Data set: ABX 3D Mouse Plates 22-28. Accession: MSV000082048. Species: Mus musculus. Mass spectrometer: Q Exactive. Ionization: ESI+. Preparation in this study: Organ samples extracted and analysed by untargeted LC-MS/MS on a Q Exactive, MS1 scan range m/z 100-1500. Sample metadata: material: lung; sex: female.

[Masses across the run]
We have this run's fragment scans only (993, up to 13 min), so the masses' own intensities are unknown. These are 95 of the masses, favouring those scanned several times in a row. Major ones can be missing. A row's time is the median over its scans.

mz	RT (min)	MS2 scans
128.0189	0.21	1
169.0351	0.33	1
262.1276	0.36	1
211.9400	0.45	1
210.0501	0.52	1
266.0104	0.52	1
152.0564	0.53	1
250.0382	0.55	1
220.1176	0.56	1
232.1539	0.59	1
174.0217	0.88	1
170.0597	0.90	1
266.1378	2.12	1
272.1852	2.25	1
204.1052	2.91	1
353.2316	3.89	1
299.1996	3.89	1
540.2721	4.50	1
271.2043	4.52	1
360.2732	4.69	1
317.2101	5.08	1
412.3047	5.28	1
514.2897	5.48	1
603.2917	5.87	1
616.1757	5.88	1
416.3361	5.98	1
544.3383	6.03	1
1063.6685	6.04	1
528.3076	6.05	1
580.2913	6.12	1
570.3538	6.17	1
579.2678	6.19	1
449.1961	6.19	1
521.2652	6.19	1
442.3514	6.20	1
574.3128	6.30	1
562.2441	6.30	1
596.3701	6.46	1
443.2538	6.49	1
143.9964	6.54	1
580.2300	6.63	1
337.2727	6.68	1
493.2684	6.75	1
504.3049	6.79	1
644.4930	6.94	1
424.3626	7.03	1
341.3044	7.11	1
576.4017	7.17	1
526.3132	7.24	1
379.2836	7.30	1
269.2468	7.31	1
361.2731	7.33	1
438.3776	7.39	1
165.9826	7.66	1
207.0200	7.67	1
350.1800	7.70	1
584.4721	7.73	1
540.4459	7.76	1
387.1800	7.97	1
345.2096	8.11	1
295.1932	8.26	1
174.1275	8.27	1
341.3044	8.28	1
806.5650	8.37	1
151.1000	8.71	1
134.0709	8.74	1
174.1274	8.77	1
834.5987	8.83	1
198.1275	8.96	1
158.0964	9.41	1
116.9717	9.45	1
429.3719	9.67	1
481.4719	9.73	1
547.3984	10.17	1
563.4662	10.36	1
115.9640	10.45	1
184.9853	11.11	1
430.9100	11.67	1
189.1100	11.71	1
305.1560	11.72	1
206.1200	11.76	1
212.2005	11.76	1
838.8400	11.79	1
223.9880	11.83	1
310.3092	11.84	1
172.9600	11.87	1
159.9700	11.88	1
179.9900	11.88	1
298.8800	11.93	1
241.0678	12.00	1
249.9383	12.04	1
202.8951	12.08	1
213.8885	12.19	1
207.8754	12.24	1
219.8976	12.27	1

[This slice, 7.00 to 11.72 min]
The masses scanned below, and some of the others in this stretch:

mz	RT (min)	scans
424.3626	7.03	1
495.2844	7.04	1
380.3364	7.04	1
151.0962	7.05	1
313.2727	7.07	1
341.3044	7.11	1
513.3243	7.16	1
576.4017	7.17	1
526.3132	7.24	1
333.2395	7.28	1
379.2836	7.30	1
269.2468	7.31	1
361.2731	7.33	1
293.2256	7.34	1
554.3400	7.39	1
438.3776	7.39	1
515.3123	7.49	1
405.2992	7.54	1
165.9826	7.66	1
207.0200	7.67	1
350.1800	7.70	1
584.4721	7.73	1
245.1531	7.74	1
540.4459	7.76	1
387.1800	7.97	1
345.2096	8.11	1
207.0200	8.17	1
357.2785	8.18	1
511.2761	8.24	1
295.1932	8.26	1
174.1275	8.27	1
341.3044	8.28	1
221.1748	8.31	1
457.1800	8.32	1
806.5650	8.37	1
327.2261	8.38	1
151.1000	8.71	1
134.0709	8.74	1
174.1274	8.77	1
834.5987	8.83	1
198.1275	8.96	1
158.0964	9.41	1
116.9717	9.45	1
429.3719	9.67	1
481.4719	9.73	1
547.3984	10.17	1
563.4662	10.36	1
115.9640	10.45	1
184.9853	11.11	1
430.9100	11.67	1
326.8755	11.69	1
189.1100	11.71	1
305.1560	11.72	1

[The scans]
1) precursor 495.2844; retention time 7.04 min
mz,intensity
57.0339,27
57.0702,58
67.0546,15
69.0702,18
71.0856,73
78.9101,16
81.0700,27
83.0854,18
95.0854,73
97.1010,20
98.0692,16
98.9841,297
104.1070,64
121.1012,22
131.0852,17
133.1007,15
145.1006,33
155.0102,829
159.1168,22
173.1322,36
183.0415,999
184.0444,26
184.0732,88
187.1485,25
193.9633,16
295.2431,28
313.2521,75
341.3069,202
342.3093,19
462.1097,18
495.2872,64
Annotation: Best ion formula, uncertain: C29H39N2O5+. The call may need more than this one scan.

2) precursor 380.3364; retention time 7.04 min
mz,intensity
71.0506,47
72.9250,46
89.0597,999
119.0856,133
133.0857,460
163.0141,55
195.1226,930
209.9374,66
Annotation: [M+NH4]+ of C20H42O5; a weak lead is 3,6,9,12-Tetraoxatetracosan-1-ol, CCCCCCCCCCCCOCCOCCOCCOCCO or something close to it. Class: Organooxygen compounds.
Peaks: m/z 119.0856 C9H11+; m/z 195.1226 C8H19O5+ (loss of C12H27N)

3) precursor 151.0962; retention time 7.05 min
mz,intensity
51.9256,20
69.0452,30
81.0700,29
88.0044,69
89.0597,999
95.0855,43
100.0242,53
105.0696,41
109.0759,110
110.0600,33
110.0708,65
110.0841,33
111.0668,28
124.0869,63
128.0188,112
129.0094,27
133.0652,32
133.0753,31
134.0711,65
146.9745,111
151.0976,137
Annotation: Likely Triethylene glycol, OCCOCCOCCO (C6H14O4, [M+H]+). Class: Organooxygen compounds.
Structure candidates for C6H14O4 [M+H]+, most likely first: Triethylene glycol, OCCOCCOCCO, p=0.82; something else, p=0.18
Peaks: m/z 89.0597 C4H9O2+ (loss of C2H6O2); m/z 151.0976 C6H15O4+ (precursor)

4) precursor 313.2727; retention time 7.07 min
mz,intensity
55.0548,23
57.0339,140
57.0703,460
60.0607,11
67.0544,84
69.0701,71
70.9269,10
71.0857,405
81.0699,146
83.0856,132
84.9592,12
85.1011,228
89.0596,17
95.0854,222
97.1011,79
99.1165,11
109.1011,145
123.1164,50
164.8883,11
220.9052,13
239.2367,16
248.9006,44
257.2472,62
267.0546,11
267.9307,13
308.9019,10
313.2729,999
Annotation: Ion formula C19H37O3+; adduct and structure open. Class: Glycerolipids. Possibly formed in the source.
Peaks: m/z 55.0548 C4H7+; m/z 57.0339 C3H5O+; m/z 57.0703 C4H9+; m/z 67.0544 C5H7+; m/z 69.0701 C5H9+; m/z 71.0857 C5H11+; m/z 81.0699 C6H9+; m/z 83.0856 C6H11+; m/z 85.1011 C6H13+; m/z 95.0854 C7H11+; m/z 97.1011 C7H13+; m/z 109.1011 C8H13+; m/z 123.1164 C9H15+ (loss of C10H22O3); m/z 257.2472 C16H33O2+ (loss of C3H4O); m/z 313.2729 C19H37O3+ (precursor)

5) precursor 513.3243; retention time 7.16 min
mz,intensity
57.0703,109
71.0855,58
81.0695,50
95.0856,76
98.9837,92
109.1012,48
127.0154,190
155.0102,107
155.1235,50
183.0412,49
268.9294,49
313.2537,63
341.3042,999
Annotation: Small ions: 95.0856 C7H11+, 81.0695 C6H9+, 71.0855 C5H11+, 57.0703 C4H9+. No confident formula. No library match.

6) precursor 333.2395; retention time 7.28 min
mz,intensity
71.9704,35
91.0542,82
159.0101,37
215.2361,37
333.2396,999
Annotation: Ion formula C19H34NaO3+; adduct and structure open. This ion alone may not settle the call.
Peaks: m/z 91.0542 C7H7+; m/z 215.2361 C14H31O+ (loss of C5H3NaO2); m/z 333.2396 C19H34NaO3+ (precursor)

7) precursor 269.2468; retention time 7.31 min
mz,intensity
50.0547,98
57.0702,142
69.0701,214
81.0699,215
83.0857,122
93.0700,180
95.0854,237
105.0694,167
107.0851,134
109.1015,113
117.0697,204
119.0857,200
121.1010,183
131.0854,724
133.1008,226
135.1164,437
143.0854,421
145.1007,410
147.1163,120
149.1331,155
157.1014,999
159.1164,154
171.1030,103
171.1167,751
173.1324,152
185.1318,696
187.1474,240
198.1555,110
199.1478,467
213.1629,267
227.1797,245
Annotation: Ion formula C17H33O2+; adduct and structure open.

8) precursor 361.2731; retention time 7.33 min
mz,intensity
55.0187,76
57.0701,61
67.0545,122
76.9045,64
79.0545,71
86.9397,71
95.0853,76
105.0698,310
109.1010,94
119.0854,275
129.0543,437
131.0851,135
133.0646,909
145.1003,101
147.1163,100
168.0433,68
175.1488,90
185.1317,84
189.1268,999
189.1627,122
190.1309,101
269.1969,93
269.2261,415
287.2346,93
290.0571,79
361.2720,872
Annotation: Ion formula C23H37O3+; adduct and structure open.
Peaks: m/z 55.0187 C3H3O+; m/z 57.0701 C4H9+; m/z 67.0545 C5H7+; m/z 79.0545 C6H7+; m/z 95.0853 C7H11+; m/z 105.0698 C8H9+; m/z 109.1010 C8H13+; m/z 119.0854 C9H11+; m/z 129.0543 C6H9O3+; m/z 131.0851 C10H11+; m/z 133.0646 C9H9O+; m/z 145.1003 C11H13+; m/z 147.1163 C11H15+; m/z 175.1488 C13H19+ (loss of C10H18O3); m/z 185.1317 C14H17+ (loss of C9H20O3); m/z 189.1268 C13H17O+ (loss of C10H20O2); m/z 189.1627 C14H21+ (loss of C9H16O3); m/z 269.2261 C20H29+ (loss of C3H8O3); m/z 361.2720 C23H37O3+ (precursor)

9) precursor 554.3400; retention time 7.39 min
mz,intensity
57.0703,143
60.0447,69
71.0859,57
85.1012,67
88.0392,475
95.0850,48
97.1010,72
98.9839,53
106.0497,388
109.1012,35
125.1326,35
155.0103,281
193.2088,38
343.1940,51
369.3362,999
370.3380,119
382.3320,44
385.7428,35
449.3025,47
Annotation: Small ions: 106.0497 C3H8NO3+, 97.1010 C7H13+, 88.0392 C3H6NO2+, 85.1012 C6H13+, 71.0859 C5H11+, 60.0447 C2H6NO+, 57.0703 C4H9+. No confident formula. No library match.

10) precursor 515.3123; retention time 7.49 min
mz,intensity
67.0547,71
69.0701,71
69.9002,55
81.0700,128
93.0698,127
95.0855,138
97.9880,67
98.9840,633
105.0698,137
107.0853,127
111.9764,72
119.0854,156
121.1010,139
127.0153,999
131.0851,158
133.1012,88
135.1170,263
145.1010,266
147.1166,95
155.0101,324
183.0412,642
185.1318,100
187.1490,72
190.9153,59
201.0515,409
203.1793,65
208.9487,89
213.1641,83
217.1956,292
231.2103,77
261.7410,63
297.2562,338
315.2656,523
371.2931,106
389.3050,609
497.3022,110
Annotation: Ion C27H48O7P+; neutral C27H47O7P, RDBE 5; structure open.
Peaks: m/z 67.0547 C5H7+; m/z 69.0701 C5H9+; m/z 81.0700 C6H9+; m/z 93.0698 C7H9+; m/z 95.0855 C7H11+; m/z 98.9840 H4O4P+; m/z 105.0698 C8H9+; m/z 107.0853 C8H11+; m/z 119.0854 C9H11+; m/z 121.1010 C9H13+; m/z 127.0153 C2H8O4P+; m/z 131.0851 C10H11+; m/z 133.1012 C10H13+; m/z 135.1170 C10H15+; m/z 145.1010 C11H13+; m/z 147.1166 C11H15+; m/z 155.0101 C3H8O5P+; m/z 183.0412 C5H12O5P+; m/z 185.1318 C14H17+; m/z 201.0515 C5H14O6P+; m/z 203.1793 C15H23+; m/z 213.1641 C16H21+; m/z 217.1956 C16H25+; m/z 231.2103 C17H27+; m/z 297.2562 C22H33+; m/z 371.2931 C25H39O2+; m/z 389.3050 C25H41O3+ (loss of C2H7O4P); m/z 497.3022 C27H46O6P+ (loss of H2O)

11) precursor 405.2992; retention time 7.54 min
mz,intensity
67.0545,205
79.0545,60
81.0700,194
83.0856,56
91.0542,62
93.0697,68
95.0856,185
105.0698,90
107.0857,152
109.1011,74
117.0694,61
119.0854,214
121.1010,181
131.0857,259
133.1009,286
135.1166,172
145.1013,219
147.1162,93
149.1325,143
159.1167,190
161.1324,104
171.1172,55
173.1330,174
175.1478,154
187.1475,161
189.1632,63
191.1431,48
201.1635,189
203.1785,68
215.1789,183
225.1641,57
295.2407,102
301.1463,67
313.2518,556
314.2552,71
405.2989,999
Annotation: Ion formula C25H41O4+; adduct and structure open. Class: Glycerolipids.
Peaks: m/z 67.0545 C5H7+; m/z 79.0545 C6H7+; m/z 81.0700 C6H9+; m/z 83.0856 C6H11+; m/z 91.0542 C7H7+; m/z 93.0697 C7H9+; m/z 95.0856 C7H11+; m/z 105.0698 C8H9+; m/z 107.0857 C8H11+; m/z 109.1011 C8H13+; m/z 117.0694 C9H9+; m/z 119.0854 C9H11+; m/z 121.1010 C9H13+; m/z 131.0857 C10H11+; m/z 133.1009 C10H13+; m/z 135.1166 C10H15+; m/z 145.1013 C11H13+; m/z 147.1162 C11H15+; m/z 149.1325 C11H17+; m/z 159.1167 C12H15+; m/z 161.1324 C12H17+; m/z 171.1172 C13H15+; m/z 173.1330 C13H17+; m/z 175.1478 C13H19+; m/z 187.1475 C14H19+; m/z 189.1632 C14H21+; m/z 191.1431 C13H19O+; m/z 201.1635 C15H21+; m/z 203.1785 C15H23+; m/z 215.1789 C16H23+ (loss of C9H18O4); m/z 295.2407 C22H31+; m/z 313.2518 C22H33O+ (loss of C3H8O3); m/z 405.2989 C25H41O4+ (precursor)

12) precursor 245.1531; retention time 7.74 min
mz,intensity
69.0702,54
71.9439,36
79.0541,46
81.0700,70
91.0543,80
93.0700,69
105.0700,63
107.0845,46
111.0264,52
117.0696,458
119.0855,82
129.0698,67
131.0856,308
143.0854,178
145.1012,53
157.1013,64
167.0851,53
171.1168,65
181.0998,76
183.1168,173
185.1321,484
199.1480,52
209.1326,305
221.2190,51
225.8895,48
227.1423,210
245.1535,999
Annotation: Ion formula C16H21O2+; adduct and structure open.
Peaks: m/z 69.0702 C5H9+ (loss of C11H12O2); m/z 79.0541 C6H7+ (loss of C10H14O2); m/z 81.0700 C6H9+ (loss of C10H12O2); m/z 91.0543 C7H7+ (loss of C9H14O2); m/z 93.0700 C7H9+ (loss of C9H12O2); m/z 105.0700 C8H9+ (loss of C8H12O2); m/z 107.0845 C8H11+ (loss of C8H10O2); m/z 117.0696 C9H9+ (loss of C7H12O2); m/z 119.0855 C9H11+ (loss of C7H10O2); m/z 129.0698 C10H9+ (loss of C6H12O2); m/z 131.0856 C10H11+ (loss of C6H10O2); m/z 143.0854 C11H11+ (loss of C5H10O2); m/z 145.1012 C11H13+ (loss of C5H8O2); m/z 157.1013 C12H13+ (loss of C4H8O2); m/z 167.0851 C13H11+; m/z 171.1168 C13H15+ (loss of C3H6O2); m/z 183.1168 C14H15+ (loss of C2H6O2); m/z 185.1321 C14H17+ (loss of C2H4O2); m/z 199.1480 C15H19+ (loss of CH2O2); m/z 209.1326 C16H17+ (loss of 2 H2O); m/z 227.1423 C16H19O+ (loss of H2O); m/z 245.1535 C16H21O2+ (precursor)

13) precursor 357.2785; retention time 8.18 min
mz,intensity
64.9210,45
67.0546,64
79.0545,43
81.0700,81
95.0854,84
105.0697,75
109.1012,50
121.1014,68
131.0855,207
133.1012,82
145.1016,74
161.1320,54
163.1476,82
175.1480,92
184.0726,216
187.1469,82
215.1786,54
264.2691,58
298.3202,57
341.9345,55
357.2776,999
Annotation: Small ions: 163.1476 C12H19+, 161.1320 C12H17+, 145.1016 C11H13+, 133.1012 C10H13+, 131.0855 C10H11+, 121.1014 C9H13+, 109.1012 C8H13+, 105.0697 C8H9+, 95.0854 C7H11+, 81.0700 C6H9+, 79.0545 C6H7+, 67.0546 C5H7+. No confident formula. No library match.

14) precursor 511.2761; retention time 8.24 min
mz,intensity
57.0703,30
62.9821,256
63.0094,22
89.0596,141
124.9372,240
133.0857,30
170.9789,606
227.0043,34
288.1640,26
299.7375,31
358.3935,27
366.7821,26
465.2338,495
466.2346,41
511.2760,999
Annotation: Precursor loses C2H6O to 465.2338. Small ions: 133.0857 C6H13O3+, 89.0596 C4H9O2+. No confident formula. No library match.

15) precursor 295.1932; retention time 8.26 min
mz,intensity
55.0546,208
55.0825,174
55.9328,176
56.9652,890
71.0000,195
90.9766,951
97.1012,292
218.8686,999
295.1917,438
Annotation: Small ions: 97.1012 C7H13+, 55.0546 C4H7+. No confident formula. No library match.

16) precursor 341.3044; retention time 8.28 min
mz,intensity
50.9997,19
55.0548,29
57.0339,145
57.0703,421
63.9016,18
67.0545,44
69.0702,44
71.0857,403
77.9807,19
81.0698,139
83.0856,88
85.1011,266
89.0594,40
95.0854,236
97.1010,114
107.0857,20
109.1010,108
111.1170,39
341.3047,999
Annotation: Ion formula C21H41O3+; adduct and structure open. Class: Glycerolipids.
Peaks: m/z 55.0548 C4H7+; m/z 57.0339 C3H5O+; m/z 57.0703 C4H9+; m/z 67.0545 C5H7+; m/z 69.0702 C5H9+; m/z 71.0857 C5H11+; m/z 81.0698 C6H9+; m/z 83.0856 C6H11+; m/z 85.1011 C6H13+; m/z 95.0854 C7H11+; m/z 97.1010 C7H13+; m/z 107.0857 C8H11+; m/z 109.1010 C8H13+; m/z 111.1170 C8H15+; m/z 341.3047 C21H41O3+ (precursor)

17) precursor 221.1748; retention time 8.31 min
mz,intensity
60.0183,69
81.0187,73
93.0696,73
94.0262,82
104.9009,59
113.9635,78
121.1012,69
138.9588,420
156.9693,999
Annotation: No confident formula. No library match.

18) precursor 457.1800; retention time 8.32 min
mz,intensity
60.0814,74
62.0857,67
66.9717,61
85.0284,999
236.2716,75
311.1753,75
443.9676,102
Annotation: Small ions: 85.0284 C4H5O2+. Ranked ion formulas (unconfirmed): C20H29N2O10+ 0.14. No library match.

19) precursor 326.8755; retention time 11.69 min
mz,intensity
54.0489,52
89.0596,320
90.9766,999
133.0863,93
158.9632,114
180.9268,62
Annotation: Likely inorganic or metal-containing ion.

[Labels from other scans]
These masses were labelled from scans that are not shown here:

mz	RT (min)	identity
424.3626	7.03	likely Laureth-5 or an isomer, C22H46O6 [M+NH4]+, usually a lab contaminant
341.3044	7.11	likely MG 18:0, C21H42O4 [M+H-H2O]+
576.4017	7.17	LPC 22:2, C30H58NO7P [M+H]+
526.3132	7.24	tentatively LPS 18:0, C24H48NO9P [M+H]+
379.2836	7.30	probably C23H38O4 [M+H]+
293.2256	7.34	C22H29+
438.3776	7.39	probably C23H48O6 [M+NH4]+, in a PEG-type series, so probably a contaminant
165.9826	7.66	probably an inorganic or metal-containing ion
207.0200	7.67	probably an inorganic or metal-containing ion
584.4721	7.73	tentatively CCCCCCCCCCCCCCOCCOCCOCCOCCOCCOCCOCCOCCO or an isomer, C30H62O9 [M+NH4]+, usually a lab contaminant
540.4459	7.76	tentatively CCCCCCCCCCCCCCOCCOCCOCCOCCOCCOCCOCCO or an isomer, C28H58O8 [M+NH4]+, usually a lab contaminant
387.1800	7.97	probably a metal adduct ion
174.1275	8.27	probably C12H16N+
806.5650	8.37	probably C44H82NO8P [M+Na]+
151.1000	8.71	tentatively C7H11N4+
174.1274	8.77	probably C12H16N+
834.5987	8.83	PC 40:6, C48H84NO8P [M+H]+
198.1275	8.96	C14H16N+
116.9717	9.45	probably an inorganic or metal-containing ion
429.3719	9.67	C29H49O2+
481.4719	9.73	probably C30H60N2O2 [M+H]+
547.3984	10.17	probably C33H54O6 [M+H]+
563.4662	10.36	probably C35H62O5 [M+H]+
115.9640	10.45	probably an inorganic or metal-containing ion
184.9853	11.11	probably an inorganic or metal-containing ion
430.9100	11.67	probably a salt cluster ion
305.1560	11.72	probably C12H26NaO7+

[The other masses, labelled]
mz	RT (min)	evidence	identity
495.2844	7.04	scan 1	tentatively C29H39N2O5+
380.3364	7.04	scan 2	tentatively 3,6,9,12-Tetraoxatetracosan-1-ol or an isomer, C20H42O5 [M+NH4]+, usually a lab contaminant
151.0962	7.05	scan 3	likely Triethylene glycol, C6H14O4 [M+H]+, usually a lab contaminant
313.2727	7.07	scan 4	C19H37O3+
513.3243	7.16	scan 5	unknown
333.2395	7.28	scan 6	probably C19H34NaO3+
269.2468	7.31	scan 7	probably C17H33O2+
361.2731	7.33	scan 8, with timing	probably [M+H-H2O]+ of the molecule that gives 379.2836 (C23H38O4)
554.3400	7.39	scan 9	unknown
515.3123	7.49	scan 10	C27H48O7P+
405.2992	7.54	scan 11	C25H41O4+
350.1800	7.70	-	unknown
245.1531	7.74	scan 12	C16H21O2+
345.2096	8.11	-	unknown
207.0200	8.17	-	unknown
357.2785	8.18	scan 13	unknown
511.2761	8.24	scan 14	unknown
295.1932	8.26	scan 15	unknown
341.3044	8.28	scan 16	C21H41O3+
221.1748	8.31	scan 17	unknown
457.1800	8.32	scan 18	unknown
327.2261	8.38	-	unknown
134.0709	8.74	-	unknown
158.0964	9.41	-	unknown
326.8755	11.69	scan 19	probably an inorganic or metal-containing ion
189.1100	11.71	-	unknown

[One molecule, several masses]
- At 7.30 min, 2 masses probably come from one molecule, C23H38O4: 379.2836 [M+H]+ and 361.2731 [M+H-H2O]+.